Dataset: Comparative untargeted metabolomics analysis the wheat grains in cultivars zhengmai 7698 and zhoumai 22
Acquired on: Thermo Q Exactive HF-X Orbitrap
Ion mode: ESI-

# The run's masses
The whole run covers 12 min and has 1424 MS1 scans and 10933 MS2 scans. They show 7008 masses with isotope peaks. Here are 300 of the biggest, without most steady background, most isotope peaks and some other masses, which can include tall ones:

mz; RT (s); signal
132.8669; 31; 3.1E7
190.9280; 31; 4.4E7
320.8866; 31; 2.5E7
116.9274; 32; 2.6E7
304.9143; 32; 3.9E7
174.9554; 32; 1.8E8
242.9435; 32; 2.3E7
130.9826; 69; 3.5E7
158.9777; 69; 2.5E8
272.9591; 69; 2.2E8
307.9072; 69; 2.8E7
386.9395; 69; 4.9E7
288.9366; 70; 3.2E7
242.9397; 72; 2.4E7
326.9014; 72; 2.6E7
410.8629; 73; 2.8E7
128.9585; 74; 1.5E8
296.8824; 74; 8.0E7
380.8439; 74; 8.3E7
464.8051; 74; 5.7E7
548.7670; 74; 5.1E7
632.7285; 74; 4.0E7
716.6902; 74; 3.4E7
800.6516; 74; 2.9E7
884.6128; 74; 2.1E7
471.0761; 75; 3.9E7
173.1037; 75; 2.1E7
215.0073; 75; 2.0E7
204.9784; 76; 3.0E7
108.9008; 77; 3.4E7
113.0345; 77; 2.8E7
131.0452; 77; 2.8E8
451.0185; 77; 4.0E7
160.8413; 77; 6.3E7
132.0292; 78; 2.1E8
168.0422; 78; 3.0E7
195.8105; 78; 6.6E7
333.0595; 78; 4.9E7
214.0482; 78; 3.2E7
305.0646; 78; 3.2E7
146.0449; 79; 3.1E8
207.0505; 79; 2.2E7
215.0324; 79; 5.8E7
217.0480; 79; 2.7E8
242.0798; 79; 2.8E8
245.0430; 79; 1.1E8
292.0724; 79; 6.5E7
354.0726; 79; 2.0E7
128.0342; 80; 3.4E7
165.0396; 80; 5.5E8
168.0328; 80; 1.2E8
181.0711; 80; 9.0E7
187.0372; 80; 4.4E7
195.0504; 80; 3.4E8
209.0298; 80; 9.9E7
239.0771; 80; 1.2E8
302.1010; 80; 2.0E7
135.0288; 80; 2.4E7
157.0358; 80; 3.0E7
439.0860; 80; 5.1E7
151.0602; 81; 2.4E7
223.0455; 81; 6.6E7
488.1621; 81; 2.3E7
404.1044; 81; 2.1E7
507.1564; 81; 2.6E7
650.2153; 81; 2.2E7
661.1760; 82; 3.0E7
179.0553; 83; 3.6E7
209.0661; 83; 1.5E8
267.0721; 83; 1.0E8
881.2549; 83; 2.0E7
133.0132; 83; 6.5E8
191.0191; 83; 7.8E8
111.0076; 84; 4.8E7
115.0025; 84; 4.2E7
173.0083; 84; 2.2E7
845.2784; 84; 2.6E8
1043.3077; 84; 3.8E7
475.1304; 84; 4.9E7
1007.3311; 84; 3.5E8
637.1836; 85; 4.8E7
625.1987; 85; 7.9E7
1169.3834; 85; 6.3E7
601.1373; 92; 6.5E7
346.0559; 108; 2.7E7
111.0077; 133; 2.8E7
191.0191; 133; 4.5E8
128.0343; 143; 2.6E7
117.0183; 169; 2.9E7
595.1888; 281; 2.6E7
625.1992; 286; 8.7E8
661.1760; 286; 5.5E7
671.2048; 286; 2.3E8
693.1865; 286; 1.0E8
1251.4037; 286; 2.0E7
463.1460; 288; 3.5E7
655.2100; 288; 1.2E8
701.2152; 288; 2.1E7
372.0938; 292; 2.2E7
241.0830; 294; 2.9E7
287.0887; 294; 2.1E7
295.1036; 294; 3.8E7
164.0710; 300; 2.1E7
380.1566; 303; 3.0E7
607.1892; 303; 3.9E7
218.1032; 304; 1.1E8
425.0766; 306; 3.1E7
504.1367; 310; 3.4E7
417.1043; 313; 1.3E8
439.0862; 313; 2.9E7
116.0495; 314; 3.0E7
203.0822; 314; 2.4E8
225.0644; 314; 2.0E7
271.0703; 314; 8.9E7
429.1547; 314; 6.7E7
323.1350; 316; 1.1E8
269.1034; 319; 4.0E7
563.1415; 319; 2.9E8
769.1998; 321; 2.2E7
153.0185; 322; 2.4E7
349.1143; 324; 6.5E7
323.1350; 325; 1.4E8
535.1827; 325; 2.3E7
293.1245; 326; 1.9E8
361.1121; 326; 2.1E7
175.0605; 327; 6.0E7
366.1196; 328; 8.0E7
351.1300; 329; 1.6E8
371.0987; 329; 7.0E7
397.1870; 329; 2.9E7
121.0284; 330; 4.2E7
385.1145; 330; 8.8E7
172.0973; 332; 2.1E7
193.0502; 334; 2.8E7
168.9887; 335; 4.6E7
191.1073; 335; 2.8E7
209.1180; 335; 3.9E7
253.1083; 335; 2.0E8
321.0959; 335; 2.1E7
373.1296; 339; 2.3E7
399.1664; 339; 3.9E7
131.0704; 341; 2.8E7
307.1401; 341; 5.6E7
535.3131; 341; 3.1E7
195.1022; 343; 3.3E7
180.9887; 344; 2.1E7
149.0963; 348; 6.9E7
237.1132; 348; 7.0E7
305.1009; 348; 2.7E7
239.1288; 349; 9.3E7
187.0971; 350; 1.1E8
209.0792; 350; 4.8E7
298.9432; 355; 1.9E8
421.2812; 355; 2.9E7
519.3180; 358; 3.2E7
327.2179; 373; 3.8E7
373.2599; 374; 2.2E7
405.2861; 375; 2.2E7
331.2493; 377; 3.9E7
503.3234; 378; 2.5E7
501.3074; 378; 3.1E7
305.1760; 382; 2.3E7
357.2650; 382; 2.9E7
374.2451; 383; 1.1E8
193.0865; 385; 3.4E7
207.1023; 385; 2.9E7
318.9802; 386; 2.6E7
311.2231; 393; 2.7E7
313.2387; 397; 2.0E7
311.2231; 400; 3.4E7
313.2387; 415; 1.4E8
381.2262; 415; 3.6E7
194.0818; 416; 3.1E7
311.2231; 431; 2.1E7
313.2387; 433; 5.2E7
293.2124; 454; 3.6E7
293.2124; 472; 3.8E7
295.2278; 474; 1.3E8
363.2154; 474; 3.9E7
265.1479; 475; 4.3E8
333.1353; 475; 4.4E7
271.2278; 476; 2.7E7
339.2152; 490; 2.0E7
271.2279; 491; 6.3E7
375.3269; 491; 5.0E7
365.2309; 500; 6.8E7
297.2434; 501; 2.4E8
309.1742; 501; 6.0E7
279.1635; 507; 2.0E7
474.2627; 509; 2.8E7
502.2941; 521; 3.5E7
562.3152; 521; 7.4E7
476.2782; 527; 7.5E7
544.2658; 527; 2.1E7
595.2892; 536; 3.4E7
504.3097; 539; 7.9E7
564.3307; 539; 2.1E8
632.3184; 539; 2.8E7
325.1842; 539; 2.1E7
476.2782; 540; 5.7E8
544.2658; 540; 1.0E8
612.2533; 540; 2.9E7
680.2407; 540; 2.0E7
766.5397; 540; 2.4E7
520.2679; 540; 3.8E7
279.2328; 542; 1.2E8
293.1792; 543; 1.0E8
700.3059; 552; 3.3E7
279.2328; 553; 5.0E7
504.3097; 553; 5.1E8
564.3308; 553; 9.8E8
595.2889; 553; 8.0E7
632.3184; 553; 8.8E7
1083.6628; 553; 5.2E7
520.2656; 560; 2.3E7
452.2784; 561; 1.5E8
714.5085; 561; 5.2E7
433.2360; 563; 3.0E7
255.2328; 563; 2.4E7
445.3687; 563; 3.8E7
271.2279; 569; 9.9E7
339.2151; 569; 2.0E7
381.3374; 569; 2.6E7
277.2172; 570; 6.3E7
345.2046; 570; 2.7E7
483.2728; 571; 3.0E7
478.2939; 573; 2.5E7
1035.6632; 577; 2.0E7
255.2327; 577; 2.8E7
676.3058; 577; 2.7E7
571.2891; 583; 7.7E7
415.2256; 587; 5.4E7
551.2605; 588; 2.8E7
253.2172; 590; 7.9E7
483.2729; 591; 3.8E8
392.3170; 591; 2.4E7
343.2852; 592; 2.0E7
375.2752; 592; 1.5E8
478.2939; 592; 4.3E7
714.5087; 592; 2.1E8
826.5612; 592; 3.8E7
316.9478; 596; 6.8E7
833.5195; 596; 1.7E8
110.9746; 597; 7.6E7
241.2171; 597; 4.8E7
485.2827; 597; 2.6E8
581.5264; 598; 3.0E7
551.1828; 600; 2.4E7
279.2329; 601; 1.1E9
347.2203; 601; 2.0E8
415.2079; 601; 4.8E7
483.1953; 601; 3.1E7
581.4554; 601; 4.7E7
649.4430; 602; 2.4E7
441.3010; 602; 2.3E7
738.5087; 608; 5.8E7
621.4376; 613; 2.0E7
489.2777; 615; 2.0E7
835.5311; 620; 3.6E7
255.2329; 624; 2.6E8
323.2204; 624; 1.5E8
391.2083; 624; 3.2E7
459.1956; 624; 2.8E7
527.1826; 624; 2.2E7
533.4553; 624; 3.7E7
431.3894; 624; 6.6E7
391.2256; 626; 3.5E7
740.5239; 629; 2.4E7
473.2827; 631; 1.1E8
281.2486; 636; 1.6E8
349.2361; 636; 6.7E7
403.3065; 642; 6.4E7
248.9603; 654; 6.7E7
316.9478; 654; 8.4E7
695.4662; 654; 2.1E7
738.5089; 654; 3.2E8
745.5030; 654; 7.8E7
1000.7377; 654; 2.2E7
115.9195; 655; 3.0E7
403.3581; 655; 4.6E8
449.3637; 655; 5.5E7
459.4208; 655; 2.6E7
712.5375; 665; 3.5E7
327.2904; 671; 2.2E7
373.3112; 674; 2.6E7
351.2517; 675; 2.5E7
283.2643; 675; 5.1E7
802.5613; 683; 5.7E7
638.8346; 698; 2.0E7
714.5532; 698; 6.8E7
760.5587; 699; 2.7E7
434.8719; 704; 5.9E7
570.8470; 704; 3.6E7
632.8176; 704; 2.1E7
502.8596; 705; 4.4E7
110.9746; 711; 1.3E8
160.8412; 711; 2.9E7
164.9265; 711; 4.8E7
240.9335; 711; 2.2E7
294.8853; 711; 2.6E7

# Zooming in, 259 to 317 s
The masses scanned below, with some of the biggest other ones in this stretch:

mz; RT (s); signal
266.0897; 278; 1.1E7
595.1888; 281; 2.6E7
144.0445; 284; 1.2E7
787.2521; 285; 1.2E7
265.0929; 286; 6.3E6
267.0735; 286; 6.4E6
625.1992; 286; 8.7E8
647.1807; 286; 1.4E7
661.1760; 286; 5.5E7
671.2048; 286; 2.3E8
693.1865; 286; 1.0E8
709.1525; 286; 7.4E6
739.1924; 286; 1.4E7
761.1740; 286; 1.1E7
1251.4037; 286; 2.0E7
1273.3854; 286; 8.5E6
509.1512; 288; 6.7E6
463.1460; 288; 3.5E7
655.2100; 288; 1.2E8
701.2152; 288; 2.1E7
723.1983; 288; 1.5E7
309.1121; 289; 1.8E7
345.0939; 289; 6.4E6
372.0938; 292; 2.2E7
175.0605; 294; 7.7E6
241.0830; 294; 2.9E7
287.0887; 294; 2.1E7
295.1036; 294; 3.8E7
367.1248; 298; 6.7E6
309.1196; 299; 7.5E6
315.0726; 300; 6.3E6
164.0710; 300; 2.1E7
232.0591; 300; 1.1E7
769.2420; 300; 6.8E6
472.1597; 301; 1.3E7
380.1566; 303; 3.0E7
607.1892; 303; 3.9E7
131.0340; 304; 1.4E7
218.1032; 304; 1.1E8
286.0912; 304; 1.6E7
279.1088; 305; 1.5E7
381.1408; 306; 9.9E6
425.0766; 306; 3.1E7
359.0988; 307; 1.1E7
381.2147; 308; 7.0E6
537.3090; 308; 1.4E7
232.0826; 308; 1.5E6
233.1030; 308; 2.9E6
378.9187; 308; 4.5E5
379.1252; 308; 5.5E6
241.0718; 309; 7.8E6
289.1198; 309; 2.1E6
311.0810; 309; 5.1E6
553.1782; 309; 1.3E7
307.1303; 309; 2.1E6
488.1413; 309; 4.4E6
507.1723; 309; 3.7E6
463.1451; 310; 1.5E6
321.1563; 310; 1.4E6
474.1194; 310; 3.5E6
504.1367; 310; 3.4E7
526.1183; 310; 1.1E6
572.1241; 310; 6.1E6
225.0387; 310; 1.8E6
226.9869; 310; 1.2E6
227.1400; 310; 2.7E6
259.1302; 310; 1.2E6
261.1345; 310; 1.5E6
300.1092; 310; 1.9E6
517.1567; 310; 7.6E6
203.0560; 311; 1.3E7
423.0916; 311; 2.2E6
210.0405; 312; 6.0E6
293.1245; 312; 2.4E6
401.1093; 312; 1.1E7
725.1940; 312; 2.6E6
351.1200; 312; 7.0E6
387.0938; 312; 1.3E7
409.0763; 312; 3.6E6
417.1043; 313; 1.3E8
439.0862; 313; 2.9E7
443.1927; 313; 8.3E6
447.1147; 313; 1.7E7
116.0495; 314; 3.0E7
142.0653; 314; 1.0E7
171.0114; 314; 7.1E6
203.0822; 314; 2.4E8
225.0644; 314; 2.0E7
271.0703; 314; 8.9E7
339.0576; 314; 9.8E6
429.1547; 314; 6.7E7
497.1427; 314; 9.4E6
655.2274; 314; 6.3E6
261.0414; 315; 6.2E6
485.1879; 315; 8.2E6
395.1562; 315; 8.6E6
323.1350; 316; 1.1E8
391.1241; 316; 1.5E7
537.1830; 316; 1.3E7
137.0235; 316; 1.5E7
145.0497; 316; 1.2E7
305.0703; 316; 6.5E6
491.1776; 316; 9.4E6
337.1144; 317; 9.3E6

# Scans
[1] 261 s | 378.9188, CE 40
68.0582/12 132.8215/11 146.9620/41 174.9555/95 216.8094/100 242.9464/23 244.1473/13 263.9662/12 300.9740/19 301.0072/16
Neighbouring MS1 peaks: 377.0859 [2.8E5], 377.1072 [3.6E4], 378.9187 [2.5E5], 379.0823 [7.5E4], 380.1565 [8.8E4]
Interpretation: Likely inorganic or metal-containing ion. (p = 0.65)

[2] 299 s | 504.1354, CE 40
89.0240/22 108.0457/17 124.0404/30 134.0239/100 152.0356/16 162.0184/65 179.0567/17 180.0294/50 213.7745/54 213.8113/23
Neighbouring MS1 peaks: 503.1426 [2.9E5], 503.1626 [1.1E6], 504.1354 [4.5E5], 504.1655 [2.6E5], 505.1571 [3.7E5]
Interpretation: Ion C20H26NO14-, likely [M-H]- of C20H27NO14; structure open. (p = 0.93).
Possible structures for C20H27NO14 [M-H]- (probability):
- DIBOA + O-Hex-Hex, O=C1C(OC2OC(CO)C(OC3OC(CO)C(O)C(O)C3O)C(O)C2O)Oc2ccccc2N1O (0.17)
- none of these (0.83)
Assigned peaks:
- 180.0294: C8H6NO4-
- 179.0567: C9H9NO3-•
- 134.0239: C7H4NO2-
- 124.0404: C6H6NO2-
- 108.0457: C6H6NO-
- 89.0240: C3H5O3-

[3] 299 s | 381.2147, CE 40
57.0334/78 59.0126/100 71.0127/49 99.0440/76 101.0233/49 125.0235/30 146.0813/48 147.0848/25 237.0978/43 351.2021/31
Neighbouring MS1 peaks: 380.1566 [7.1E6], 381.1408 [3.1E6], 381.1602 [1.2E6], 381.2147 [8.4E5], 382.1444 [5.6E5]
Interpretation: Neutral losses: CH2O to 351.2021. Candidate ion formulas, none certain: C18H29N4O5-, score 0.80. Top candidate: [M-H]- of C18H30N4O5. If C18H29N4O5-: assigned ions: 351.2021 C17H27N4O4-, 237.0978 C10H13N4O3-, 146.0813 C6H12NO3-, 125.0235 C6H5O3-, 101.0233 C4H5O3-, 99.0440 C5H7O2-, 71.0127 C3H3O2-, 59.0126 C2H3O2-, 57.0334 C3H5O-. The spectrum may be mixed.

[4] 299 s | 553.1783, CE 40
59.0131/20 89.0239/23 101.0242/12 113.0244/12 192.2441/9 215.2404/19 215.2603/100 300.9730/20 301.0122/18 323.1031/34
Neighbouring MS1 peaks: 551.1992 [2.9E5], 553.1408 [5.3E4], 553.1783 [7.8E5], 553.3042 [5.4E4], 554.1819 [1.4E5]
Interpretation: Tentative composition C22H33O16-. Another ion of the same compound would help confirm this. Some main peaks are unassigned, so the spectrum may be mixed.

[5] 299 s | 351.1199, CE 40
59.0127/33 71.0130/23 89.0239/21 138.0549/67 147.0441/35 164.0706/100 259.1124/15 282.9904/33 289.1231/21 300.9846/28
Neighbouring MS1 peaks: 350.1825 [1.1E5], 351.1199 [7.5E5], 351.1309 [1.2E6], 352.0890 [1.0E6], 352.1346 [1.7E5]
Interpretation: Tentative composition C16H19N2O7-. This scan alone may not settle the call. (p = 0.86) The spectrum may be mixed.
Assigned peaks:
- 164.0706: C9H10NO2- (loss of C7H9NO5)
- 147.0441: C9H7O2-
- 138.0549: C7H8NO2-
- 89.0239: C3H5O3-
- 71.0130: C3H3O2-
- 59.0127: C2H3O2-

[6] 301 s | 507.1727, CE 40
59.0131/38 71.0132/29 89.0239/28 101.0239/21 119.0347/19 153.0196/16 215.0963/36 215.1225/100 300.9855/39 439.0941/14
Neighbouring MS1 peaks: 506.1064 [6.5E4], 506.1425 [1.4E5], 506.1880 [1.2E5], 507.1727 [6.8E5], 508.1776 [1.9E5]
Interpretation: Ion formula C21H31O14-; adduct and structure open. Some main peaks are unassigned, so the spectrum may be mixed.

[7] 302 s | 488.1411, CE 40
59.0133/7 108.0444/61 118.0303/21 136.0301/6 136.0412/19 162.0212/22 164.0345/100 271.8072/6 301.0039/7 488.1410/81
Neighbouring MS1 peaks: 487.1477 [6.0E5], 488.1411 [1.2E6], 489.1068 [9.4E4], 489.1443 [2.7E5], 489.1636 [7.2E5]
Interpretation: Neutral losses: C12H20O10 to 164.0345.

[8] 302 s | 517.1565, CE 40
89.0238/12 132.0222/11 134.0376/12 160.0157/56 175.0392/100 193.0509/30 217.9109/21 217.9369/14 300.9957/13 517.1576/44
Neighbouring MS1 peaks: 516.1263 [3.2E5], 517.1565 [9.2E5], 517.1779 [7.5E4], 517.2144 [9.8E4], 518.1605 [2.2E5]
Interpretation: Putatively Sibiricose A5 (C22H30O14, [M-H]-): COc1cc(C=CC(=O)OC2C(O)C(CO)OC2(CO)OC2OC(CO)C(O)C(O)C2O)ccc1O No standard was run, so an isomer is possible.
Assigned peaks:
- 517.1576: C22H29O14- precursor
- 175.0392: C10H7O3-
- 89.0238: C3H5O3-

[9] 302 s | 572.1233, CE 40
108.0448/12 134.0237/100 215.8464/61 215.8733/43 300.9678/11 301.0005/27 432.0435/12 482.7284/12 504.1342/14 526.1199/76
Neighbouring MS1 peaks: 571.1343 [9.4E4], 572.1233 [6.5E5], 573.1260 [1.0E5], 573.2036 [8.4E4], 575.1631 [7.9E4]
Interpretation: Comes out with scan 2, and together they fit one molecule, C20H27NO14, as [M-H]- there and [M-H+HCOONa]- here. The ion is then C21H27NNaO16-.

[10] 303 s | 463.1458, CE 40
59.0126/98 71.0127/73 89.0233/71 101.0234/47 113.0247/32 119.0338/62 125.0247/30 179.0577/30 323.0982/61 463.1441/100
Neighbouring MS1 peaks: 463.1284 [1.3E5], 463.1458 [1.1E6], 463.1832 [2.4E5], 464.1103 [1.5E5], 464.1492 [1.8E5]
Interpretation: Ion formula C19H27O13-; adduct and structure open. This scan alone may not settle the call. (p = 0.95).
Assigned peaks:
- 463.1441: C19H27O13- precursor
- 119.0338: C4H7O4-
- 113.0247: C5H5O3-
- 101.0234: C4H5O3-
- 89.0233: C3H5O3-
- 71.0127: C3H3O2-
- 59.0126: C2H3O2-

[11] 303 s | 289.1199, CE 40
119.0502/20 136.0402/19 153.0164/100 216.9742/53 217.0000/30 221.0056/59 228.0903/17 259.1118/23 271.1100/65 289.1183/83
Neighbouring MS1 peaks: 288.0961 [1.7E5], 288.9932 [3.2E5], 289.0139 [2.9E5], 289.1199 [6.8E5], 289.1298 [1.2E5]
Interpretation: Tentative composition C15H17N2O4-. Another ion of the same compound would help confirm this. Some main peaks are unassigned, so the spectrum may be mixed. The spectrum may be mixed.

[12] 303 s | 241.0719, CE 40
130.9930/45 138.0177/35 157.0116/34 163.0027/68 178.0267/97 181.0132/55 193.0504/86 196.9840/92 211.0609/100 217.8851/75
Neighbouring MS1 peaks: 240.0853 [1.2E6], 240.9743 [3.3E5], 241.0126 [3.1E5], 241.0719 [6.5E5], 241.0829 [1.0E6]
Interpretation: Tentative composition C11H13O6-. The spectrum may be mixed.

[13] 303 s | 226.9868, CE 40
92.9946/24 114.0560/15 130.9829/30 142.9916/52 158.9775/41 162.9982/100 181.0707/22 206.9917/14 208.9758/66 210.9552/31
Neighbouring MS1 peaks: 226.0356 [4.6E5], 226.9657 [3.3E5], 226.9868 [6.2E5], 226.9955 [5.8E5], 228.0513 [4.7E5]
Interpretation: Neutral losses: H2O to 208.9758. The spectrum may be mixed.

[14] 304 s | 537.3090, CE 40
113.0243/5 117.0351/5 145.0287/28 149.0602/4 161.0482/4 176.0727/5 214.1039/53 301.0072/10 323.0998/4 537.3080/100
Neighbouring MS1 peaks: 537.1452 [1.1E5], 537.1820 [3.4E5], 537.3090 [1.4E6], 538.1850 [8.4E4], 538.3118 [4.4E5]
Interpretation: Unknown.

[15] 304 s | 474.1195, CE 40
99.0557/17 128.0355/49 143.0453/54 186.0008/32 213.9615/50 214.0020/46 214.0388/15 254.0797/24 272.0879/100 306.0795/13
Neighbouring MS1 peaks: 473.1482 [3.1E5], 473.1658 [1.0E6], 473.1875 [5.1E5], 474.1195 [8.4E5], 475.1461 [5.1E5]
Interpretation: Tentative composition C18H24N3O10S-. (p = 0.64).
Possible structures for C18H25N3O10S [M-H]- (probability):
- NC(CCC(=O)NC(CSc1cc(CCOO)cc(O)c1O)C(=O)NCC(=O)O)C(=O)O (in silico) (0.14)
- none of these (0.86)
Assigned peaks:
- 306.0795: C15H16NO4S- (loss of C3H8N2O6)
- 272.0879: C10H14N3O6-
- 214.0020: C4H8NO7S-
- 143.0453: C5H7N2O3-
- 128.0355: C5H6NO3-
- 99.0557: C4H7N2O-

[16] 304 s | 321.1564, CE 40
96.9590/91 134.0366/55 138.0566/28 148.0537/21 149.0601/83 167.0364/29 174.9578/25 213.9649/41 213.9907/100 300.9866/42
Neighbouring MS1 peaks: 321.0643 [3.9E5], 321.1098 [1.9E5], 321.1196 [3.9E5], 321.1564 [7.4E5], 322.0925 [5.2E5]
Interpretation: Not annotated. The spectrum may be mixed.

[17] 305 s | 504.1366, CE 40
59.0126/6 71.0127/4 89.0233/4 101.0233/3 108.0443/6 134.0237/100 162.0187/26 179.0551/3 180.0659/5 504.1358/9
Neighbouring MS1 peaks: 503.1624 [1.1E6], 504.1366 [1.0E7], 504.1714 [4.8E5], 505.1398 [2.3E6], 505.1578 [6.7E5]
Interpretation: [M-H]- of C20H27NO14: DIBOA + O-Hex-Hex, O=C1C(OC2OC(CO)C(OC3OC(CO)C(O)C(O)C3O)C(O)C2O)Oc2ccccc2N1O, or an isomer much like it. (p = 0.97).
Possible structures for C20H27NO14 [M-H]- (probability):
- DIBOA + O-Hex-Hex, O=C1C(OC2OC(CO)C(OC3OC(CO)C(O)C(O)C3O)C(O)C2O)Oc2ccccc2N1O (0.13)
- O=C1C(OC2OC(CO)C(O)C(OC3OC(CO)C(O)C(O)C3O)C2O)Oc2ccccc2N1O (in silico) (0.06)
- none of these (0.81)
Assigned peaks:
- 504.1358: C20H26NO14- precursor
- 180.0659: C9H10NO3-
- 134.0237: C7H4NO2-
- 108.0443: C6H6NO-
- 59.0126: C2H3O2-

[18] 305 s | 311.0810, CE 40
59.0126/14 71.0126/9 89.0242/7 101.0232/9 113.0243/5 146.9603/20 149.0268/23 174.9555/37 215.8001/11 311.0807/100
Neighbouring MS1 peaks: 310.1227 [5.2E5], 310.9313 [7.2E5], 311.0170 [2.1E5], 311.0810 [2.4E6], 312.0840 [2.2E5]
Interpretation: Neutral losses: C6H10O5 to 149.0268.

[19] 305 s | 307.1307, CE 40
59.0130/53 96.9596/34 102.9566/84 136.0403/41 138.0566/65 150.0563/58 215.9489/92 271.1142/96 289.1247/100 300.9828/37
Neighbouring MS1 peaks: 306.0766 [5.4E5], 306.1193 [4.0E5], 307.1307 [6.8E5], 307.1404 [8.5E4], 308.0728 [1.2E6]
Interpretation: No confident match or formula. The spectrum may be mixed.

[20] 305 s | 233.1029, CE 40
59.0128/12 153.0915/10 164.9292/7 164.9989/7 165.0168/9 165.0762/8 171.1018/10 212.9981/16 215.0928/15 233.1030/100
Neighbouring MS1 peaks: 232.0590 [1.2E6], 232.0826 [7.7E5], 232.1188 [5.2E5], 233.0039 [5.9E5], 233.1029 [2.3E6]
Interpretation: Ion formula C10H17O6-; adduct and structure open.

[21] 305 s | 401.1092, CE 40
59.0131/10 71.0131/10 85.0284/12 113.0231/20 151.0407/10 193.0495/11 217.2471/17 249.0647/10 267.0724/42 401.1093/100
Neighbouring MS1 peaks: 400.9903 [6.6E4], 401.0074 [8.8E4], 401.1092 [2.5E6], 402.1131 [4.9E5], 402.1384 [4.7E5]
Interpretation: Unknown.

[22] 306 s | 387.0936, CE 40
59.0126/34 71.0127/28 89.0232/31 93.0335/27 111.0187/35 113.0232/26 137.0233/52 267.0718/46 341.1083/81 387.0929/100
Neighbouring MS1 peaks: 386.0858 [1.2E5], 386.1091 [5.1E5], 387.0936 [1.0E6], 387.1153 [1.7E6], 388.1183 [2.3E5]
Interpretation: Ion formula C16H19O11-; adduct and structure open. (p = 0.98) Class: Organooxygen compounds. The spectrum may be mixed.
Assigned peaks:
- 387.0929: C16H19O11- precursor
- 137.0233: C7H5O3-
- 113.0232: C5H5O3-
- 93.0335: C6H5O-
- 89.0232: C3H5O3-
- 71.0127: C3H3O2-
- 59.0126: C2H3O2-

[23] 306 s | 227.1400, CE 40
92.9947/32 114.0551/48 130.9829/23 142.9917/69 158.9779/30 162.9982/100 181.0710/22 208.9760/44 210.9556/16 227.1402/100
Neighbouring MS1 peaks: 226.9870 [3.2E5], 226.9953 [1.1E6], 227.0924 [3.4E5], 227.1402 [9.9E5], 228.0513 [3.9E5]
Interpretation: No confident match or formula. The spectrum may be mixed.

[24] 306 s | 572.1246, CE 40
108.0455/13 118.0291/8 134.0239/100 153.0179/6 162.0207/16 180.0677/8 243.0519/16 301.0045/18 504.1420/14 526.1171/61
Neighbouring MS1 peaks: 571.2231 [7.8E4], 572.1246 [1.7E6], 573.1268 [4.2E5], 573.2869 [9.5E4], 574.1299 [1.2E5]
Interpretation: Comes out with scan 17, and together they fit one molecule, C20H27NO14, as [M-H]- there and [M-H+HCOONa]- here. Without that clue: Neutral losses: CH2O2 to 526.1171.

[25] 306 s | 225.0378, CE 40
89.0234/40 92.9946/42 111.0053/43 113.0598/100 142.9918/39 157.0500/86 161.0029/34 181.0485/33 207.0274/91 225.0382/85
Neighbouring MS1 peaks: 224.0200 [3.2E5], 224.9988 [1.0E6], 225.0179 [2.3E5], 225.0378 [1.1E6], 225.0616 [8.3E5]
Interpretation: Neutral losses: C5H8O4 to 92.9946. The spectrum may be mixed.

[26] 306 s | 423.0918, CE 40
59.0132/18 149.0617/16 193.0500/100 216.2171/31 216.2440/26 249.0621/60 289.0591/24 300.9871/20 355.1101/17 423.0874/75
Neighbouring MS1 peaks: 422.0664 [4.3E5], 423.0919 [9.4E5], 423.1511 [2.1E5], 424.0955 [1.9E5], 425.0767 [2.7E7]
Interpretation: Elutes with scan 22, and together they fit one molecule, C15H18O9, as [M+HCOO]- there and [M-H+CH3COONa]- here. The ion is then C17H20NaO11-.

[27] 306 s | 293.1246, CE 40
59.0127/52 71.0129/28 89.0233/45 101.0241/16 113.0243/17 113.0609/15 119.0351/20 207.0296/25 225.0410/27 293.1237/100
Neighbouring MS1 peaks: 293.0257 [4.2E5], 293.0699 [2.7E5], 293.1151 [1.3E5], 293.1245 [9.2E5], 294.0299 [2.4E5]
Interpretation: Ion formula C12H21O8-; adduct and structure open. (p = 1.00).
Assigned peaks:
- 293.1237: C12H21O8- precursor
- 119.0351: C4H7O4- (loss of C8H14O4)
- 113.0609: C6H9O2- (loss of C6H12O6)
- 113.0243: C5H5O3- (loss of C7H16O5)
- 101.0241: C4H5O3- (loss of C8H16O5)
- 89.0233: C3H5O3-
- 71.0129: C3H3O2-
- 59.0127: C2H3O2-

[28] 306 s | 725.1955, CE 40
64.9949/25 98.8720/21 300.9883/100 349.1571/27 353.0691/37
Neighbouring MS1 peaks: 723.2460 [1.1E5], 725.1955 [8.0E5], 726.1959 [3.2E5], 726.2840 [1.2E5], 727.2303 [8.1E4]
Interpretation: Tentative composition C32H37O19-. This scan alone may not settle the call. (p = 0.78).
Possible structures for C32H38O19 [M-H]- (probability):
- Schaftoside 4'-glucoside, O=c1cc(-c2ccc(OC3OC(CO)C(O)C(O)C3O)cc2)oc2c(C3OCC(O)C(O)C3O)c(O)c(C3OC(CO)C(O)C(O)C3O)c(O)c12 (0.11)
- none of these (0.89)
Assigned peaks:
- 353.0691: C12H17O12-
- 349.1571: C26H21O-

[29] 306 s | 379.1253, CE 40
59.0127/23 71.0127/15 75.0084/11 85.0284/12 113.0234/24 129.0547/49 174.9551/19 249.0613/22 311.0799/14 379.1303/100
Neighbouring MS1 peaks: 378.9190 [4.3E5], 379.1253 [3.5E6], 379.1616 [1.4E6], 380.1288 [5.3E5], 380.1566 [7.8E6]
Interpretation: No annotation.

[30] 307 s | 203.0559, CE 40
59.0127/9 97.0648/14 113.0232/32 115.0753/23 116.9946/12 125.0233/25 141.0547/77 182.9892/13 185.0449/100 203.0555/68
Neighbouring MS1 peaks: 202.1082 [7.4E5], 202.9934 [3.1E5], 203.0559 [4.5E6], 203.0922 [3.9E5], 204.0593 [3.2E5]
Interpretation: Ion formula C8H11O6-; adduct and structure open. (p = 1.00).
Assigned peaks:
- 203.0555: C8H11O6- precursor
- 185.0449: C8H9O5- (loss of H2O)
- 141.0547: C7H9O3- (loss of CH2O3)
- 125.0233: C6H5O3- (loss of C2H6O3)
- 115.0753: C6H11O2- (loss of C2O4)
- 113.0232: C5H5O3- (loss of C3H6O3)
- 97.0648: C6H9O- (loss of C2H2O5)
- 59.0127: C2H3O2- (loss of C6H8O4)

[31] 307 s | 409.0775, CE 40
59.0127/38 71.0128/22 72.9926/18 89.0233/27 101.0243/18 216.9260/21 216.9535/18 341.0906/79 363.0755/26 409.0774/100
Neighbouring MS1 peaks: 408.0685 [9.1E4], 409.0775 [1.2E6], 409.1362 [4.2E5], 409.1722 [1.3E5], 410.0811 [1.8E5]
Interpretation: Appears at about the same time as scan 22, and together they fit one molecule, C15H18O9, as [M+HCOO]- there and [M-H+HCOONa]- here. Going by this scan only: Not annotated.

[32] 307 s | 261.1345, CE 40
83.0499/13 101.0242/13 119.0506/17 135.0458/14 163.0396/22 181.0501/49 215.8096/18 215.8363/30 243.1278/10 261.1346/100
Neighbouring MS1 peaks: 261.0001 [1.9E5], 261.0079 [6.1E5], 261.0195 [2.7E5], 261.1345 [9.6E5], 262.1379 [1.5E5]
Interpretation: No confident match or formula. The spectrum may be mixed.

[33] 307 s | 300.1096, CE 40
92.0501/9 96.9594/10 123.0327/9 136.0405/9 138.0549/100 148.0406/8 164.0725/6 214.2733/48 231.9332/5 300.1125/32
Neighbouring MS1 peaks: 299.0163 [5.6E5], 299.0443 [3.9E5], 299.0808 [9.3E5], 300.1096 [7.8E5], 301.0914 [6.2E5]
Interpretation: Ion C13H18NO7-, likely [M-H]- of C13H19NO7; structure open. This scan alone may not settle the call. (p = 0.82).
Possible structures for C13H19NO7 [M-H]- (probability):
- CCC1=C(C)C(=O)N(C2OC(CO)C(O)C(O)C2O)C1=O (0.26)
- none of these (0.74)
Assigned peaks:
- 138.0549: C7H8NO2- (loss of C6H10O5)
- 136.0405: C7H6NO2- (loss of C6H12O5)
- 92.0501: C6H6N-

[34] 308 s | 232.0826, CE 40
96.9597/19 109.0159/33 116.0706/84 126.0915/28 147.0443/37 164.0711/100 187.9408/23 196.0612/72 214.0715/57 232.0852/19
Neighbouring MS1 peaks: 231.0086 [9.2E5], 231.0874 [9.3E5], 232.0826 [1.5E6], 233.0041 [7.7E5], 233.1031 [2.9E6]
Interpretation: Ion formula C9H14NO6-; adduct and structure open. (p = 0.91) Class: Carboxylic acids and derivatives. The spectrum may be mixed.
Assigned peaks:
- 214.0715: C9H12NO5- (loss of H2O)
- 196.0612: C9H10NO4- (loss of 2 H2O)
- 126.0915: C7H12NO- (loss of C2H2O5)
- 116.0706: C5H10NO2- (loss of C4H4O4)
- 109.0159: C5H3NO2-•

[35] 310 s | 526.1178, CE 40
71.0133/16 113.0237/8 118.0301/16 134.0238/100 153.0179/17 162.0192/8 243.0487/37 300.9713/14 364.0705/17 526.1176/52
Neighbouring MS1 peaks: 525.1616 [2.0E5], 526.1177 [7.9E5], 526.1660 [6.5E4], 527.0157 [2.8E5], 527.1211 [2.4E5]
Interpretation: Appears at about the same time as scan 17, and the two masses fit one molecule, C20H27NO14, as [M-H]- there and [M+Na-2H]- here. [M+Na-2H]- of C20H27NO14; probably DIBOA + O-Hex-Hex, O=C1C(OC2OC(CO)C(OC3OC(CO)C(O)C(O)C3O)C(O)C2O)Oc2ccccc2N1O or a near isomer. Another ion of the same compound would help confirm this. (p = 0.89).
Assigned peaks:
- 526.1176: C20H25NNaO14- precursor
- 364.0705: C9H18NO14- (loss of C11H7Na)
- 243.0487: C10H11O7-
- 153.0179: C7H5O4-
- 134.0238: C7H4NO2-
- 113.0237: C5H5O3-
- 71.0133: C3H3O2-

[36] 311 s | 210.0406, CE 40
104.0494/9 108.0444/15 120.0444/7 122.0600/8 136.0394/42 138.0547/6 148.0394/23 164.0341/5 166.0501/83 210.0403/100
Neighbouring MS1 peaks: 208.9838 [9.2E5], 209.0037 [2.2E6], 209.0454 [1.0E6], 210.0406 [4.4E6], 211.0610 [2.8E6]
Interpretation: Ion formula C9H8NO5-; adduct and structure open. (p = 1.00).
Assigned peaks:
- 210.0403: C9H8NO5- precursor
- 166.0501: C8H8NO3- (loss of CO2)
- 164.0341: C8H6NO3- (loss of CH2O2)
- 148.0394: C8H6NO2- (loss of CH2O3)
- 138.0547: C7H8NO2- (loss of C2O3)
- 136.0394: C7H6NO2- (loss of C2H2O3)
- 122.0600: C7H8NO- (loss of C2O4)
- 120.0444: C7H6NO- (loss of C2H2O4)
- 108.0444: C6H6NO- (loss of C3H2O4)
- 104.0494: C7H6N- (loss of C2H2O5)

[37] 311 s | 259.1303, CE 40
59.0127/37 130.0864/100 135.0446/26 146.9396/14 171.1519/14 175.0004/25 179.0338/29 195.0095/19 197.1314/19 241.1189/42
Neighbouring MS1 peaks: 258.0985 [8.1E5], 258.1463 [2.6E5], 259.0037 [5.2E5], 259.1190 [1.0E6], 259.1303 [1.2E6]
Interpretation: Neutral losses: H2O to 241.1189, C5H7NO3 to 130.0864. The spectrum may be mixed.

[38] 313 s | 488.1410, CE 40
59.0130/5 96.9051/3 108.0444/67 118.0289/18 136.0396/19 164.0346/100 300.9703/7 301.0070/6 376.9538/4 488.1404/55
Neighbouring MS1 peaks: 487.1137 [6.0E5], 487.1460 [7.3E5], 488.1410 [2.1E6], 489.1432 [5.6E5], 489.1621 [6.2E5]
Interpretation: Ion C20H26NO13-, likely [M-H]- of C20H27NO13; structure open. (p = 0.98).
Possible structures for C20H27NO13 [M-H]- (probability):
- O=C1Nc2ccccc2OC1OC1OC(CO)C(O)C(OC2OC(CO)C(O)C(O)C2O)C1O (in silico) (0.07)
- O=C1Nc2ccccc2OC1OC1OC(CO)C(OC2OC(CO)C(O)C(O)C2O)C(O)C1O (in silico) (0.06)
- O=C1Nc2ccccc2OC1OC1OC(COC2OC(CO)C(O)C(O)C2O)C(O)C(O)C1O (in silico) (0.03)
- none of these (0.84)
Assigned peaks:
- 488.1404: C20H26NO13- precursor
- 164.0346: C8H6NO3-
- 136.0396: C7H6NO2-
- 118.0289: C7H4NO-
- 108.0444: C6H6NO-
- 59.0130: C2H3O2-

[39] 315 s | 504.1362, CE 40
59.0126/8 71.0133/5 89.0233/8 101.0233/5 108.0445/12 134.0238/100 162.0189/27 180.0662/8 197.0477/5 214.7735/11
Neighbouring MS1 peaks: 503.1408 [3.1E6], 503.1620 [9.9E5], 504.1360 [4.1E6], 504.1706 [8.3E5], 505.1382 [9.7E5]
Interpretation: [M-H]- of C20H27NO14: DIBOA + O-Hex-Hex, O=C1C(OC2OC(CO)C(OC3OC(CO)C(O)C(O)C3O)C(O)C2O)Oc2ccccc2N1O, or an isomer much like it. (p = 0.95).
Possible structures for C20H27NO14 [M-H]- (probability):
- DIBOA + O-Hex-Hex, O=C1C(OC2OC(CO)C(OC3OC(CO)C(O)C(O)C3O)C(O)C2O)Oc2ccccc2N1O (0.13)
- O=C1C(OC2OC(CO)C(O)C(OC3OC(CO)C(O)C(O)C3O)C2O)Oc2ccccc2N1O (in silico) (0.06)
- none of these (0.81)
Assigned peaks:
- 180.0662: C9H10NO3-
- 134.0238: C7H4NO2-
- 108.0445: C6H6NO-
- 101.0233: C4H5O3-
- 89.0233: C3H5O3-
- 71.0133: C3H3O2-
- 59.0126: C2H3O2-

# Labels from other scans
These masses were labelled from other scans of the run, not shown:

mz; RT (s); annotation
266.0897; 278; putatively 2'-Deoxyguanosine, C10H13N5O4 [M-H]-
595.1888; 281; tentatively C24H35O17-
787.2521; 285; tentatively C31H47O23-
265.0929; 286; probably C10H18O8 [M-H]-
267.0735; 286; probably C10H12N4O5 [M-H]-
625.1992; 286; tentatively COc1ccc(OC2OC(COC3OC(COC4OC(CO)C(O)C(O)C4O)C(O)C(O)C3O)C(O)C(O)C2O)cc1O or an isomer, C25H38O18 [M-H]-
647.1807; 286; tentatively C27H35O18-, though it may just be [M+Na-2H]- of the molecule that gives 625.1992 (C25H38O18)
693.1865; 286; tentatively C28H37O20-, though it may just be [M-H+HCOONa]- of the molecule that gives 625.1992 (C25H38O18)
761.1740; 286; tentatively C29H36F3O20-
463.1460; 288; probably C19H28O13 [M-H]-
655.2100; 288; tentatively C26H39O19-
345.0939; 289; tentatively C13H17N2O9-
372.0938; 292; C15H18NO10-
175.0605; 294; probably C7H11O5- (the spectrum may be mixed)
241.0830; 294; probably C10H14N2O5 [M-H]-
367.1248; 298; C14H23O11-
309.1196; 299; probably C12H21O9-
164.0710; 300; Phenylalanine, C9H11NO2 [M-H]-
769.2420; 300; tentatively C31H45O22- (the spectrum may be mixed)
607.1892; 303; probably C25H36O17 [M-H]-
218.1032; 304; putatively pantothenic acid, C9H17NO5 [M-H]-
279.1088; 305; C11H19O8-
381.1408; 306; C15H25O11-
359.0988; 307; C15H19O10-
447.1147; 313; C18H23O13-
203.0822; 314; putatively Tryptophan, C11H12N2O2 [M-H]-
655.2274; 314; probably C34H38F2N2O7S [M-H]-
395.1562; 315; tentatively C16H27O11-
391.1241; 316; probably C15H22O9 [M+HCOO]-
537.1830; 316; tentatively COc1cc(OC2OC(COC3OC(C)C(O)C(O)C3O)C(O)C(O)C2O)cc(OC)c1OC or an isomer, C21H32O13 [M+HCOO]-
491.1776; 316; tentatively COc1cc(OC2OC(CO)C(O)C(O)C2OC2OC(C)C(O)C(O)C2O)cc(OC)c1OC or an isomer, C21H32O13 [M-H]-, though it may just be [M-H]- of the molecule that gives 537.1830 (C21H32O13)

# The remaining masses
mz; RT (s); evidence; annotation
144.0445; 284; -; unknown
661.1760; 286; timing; probably [M+Cl]- of the molecule that gives 625.1992 (C25H38O18)
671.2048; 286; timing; probably [M+HCOO]- of the molecule that gives 625.1992 (C25H38O18)
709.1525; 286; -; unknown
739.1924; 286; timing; probably [M+CF3COO]- of the molecule that gives 625.1992 (C25H38O18)
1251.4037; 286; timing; probably [2M-H]- of the molecule that gives 625.1992 (C25H38O18)
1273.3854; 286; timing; probably [2M+Na-2H]- of the molecule that gives 625.1992 (C25H38O18)
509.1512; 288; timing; probably [M+HCOO]- of the molecule that gives 463.1460 (C19H28O13)
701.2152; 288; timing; probably [M+HCOO]- of the molecule that gives 655.2100 (tentatively C26H40O19)
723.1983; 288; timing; probably [M-H+HCOONa]- of the molecule that gives 655.2100 (tentatively C26H40O19)
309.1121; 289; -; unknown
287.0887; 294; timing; probably [M+HCOO]- of the molecule that gives 241.0830 (C10H14N2O5)
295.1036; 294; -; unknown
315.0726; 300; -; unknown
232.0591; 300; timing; probably [M-H+HCOONa]- of the molecule that gives 164.0710 (Phenylalanine)
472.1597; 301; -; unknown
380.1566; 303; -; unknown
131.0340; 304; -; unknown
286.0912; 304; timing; probably [M-H+HCOONa]- of the molecule that gives 218.1032 (putatively pantothenic acid)
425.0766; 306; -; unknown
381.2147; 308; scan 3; unknown
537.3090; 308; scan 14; unknown
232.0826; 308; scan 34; C9H14NO6- (the spectrum may be mixed)
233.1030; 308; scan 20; probably C10H17O6-
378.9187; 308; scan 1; probably an inorganic or metal-containing ion
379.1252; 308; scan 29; unknown
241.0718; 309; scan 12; tentatively C11H13O6- (the spectrum may be mixed)
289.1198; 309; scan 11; tentatively C15H17N2O4- (the spectrum may be mixed)
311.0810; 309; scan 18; unknown
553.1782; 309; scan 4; tentatively C22H33O16- (the spectrum may be mixed)
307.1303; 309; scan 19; unknown
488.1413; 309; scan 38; probably C20H27NO13 [M-H]-
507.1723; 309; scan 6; probably C21H31O14- (the spectrum may be mixed)
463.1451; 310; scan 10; probably C19H27O13-
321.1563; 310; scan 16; unknown
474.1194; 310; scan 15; tentatively C18H24N3O10S-
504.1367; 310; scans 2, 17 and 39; DIBOA + O-Hex-Hex or an isomer, C20H27NO14 [M-H]-
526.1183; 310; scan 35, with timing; probably [M+Na-2H]- of the molecule that gives 504.1367 (DIBOA + O-Hex-Hex or an isomer)
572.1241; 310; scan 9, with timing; probably [M-H+HCOONa]- of the molecule that gives 504.1367 (DIBOA + O-Hex-Hex or an isomer)
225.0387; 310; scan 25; unknown
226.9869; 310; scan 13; unknown
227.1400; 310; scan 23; unknown
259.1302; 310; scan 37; unknown
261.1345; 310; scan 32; unknown
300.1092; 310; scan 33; probably C13H19NO7 [M-H]-
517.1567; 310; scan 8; putatively Sibiricose A5 or an isomer, C22H30O14 [M-H]-
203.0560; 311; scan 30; C8H11O6-
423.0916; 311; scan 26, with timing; probably [M-H+CH3COONa]- of the molecule that gives 387.0938 (C15H18O9)
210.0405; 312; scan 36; C9H8NO5-
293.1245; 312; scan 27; C12H21O8-
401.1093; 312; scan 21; unknown
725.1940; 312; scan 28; tentatively C32H37O19-
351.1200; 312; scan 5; tentatively C16H19N2O7- (the spectrum may be mixed)
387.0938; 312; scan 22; C16H19O11- (the spectrum may be mixed), which with 409.0763 and 423.0916 fits [M+HCOO]- of C15H18O9
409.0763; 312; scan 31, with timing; probably [M-H+HCOONa]- of the molecule that gives 387.0938 (C15H18O9)
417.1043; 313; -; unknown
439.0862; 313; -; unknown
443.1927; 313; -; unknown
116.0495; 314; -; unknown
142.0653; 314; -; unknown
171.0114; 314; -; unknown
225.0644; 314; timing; probably [M+Na-2H]- of the molecule that gives 203.0822 (putatively Tryptophan)
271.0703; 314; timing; probably [M-H+HCOONa]- of the molecule that gives 203.0822 (putatively Tryptophan)
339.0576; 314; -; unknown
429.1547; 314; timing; probably [2M+Na-2H]- of the molecule that gives 203.0822 (putatively Tryptophan)
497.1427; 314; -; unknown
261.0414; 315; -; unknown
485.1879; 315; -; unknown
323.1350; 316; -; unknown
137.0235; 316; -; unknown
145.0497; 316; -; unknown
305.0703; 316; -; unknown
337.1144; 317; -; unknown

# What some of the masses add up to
- At 286 s, 6 masses probably come from one molecule, tentatively COc1ccc(OC2OC(COC3OC(COC4OC(CO)C(O)C(O)C4O)C(O)C(O)C3O)C(O)C(O)C2O)cc1O or an isomer (C25H38O18): 625.1992 [M-H]-, 671.2048 [M+HCOO]-, 661.1760 [M+Cl]-, 739.1924 [M+CF3COO]-, 1251.4037 [2M-H]- and 1273.3854 [2M+Na-2H]-.
- At 288 s, 2 masses probably come from one molecule, C19H28O13: 463.1460 [M-H]- and 509.1512 [M+HCOO]-.
- At 288 s, 3 masses probably come from one molecule, C26H40O19: 655.2100 [M-H]-, 701.2152 [M+HCOO]- and 723.1983 [M-H+HCOONa]-.
- At 294 s, 2 masses probably come from one molecule, C10H14N2O5: 241.0830 [M-H]- and 287.0887 [M+HCOO]-.
- At 300 s, 2 masses probably come from one molecule, Phenylalanine (C9H11NO2): 164.0710 [M-H]- and 232.0591 [M-H+HCOONa]-.
- At 304 s, 2 masses probably come from one molecule, putatively pantothenic acid (C9H17NO5): 218.1032 [M-H]- and 286.0912 [M-H+HCOONa]-.
- At 310 s, 3 masses probably come from one molecule, DIBOA + O-Hex-Hex or an isomer (C20H27NO14): 504.1367 [M-H]-, 526.1183 [M+Na-2H]- and 572.1241 [M-H+HCOONa]-.
- At 312 s, 3 masses probably come from one molecule, C15H18O9: 387.0938 [M+HCOO]-, 409.0763 [M-H+HCOONa]- and 423.0916 [M-H+CH3COONa]-.
- At 314 s, 4 masses probably come from one molecule, putatively Tryptophan (C11H12N2O2): 203.0822 [M-H]-, 225.0644 [M+Na-2H]-, 271.0703 [M-H+HCOONa]- and 429.1547 [2M+Na-2H]-.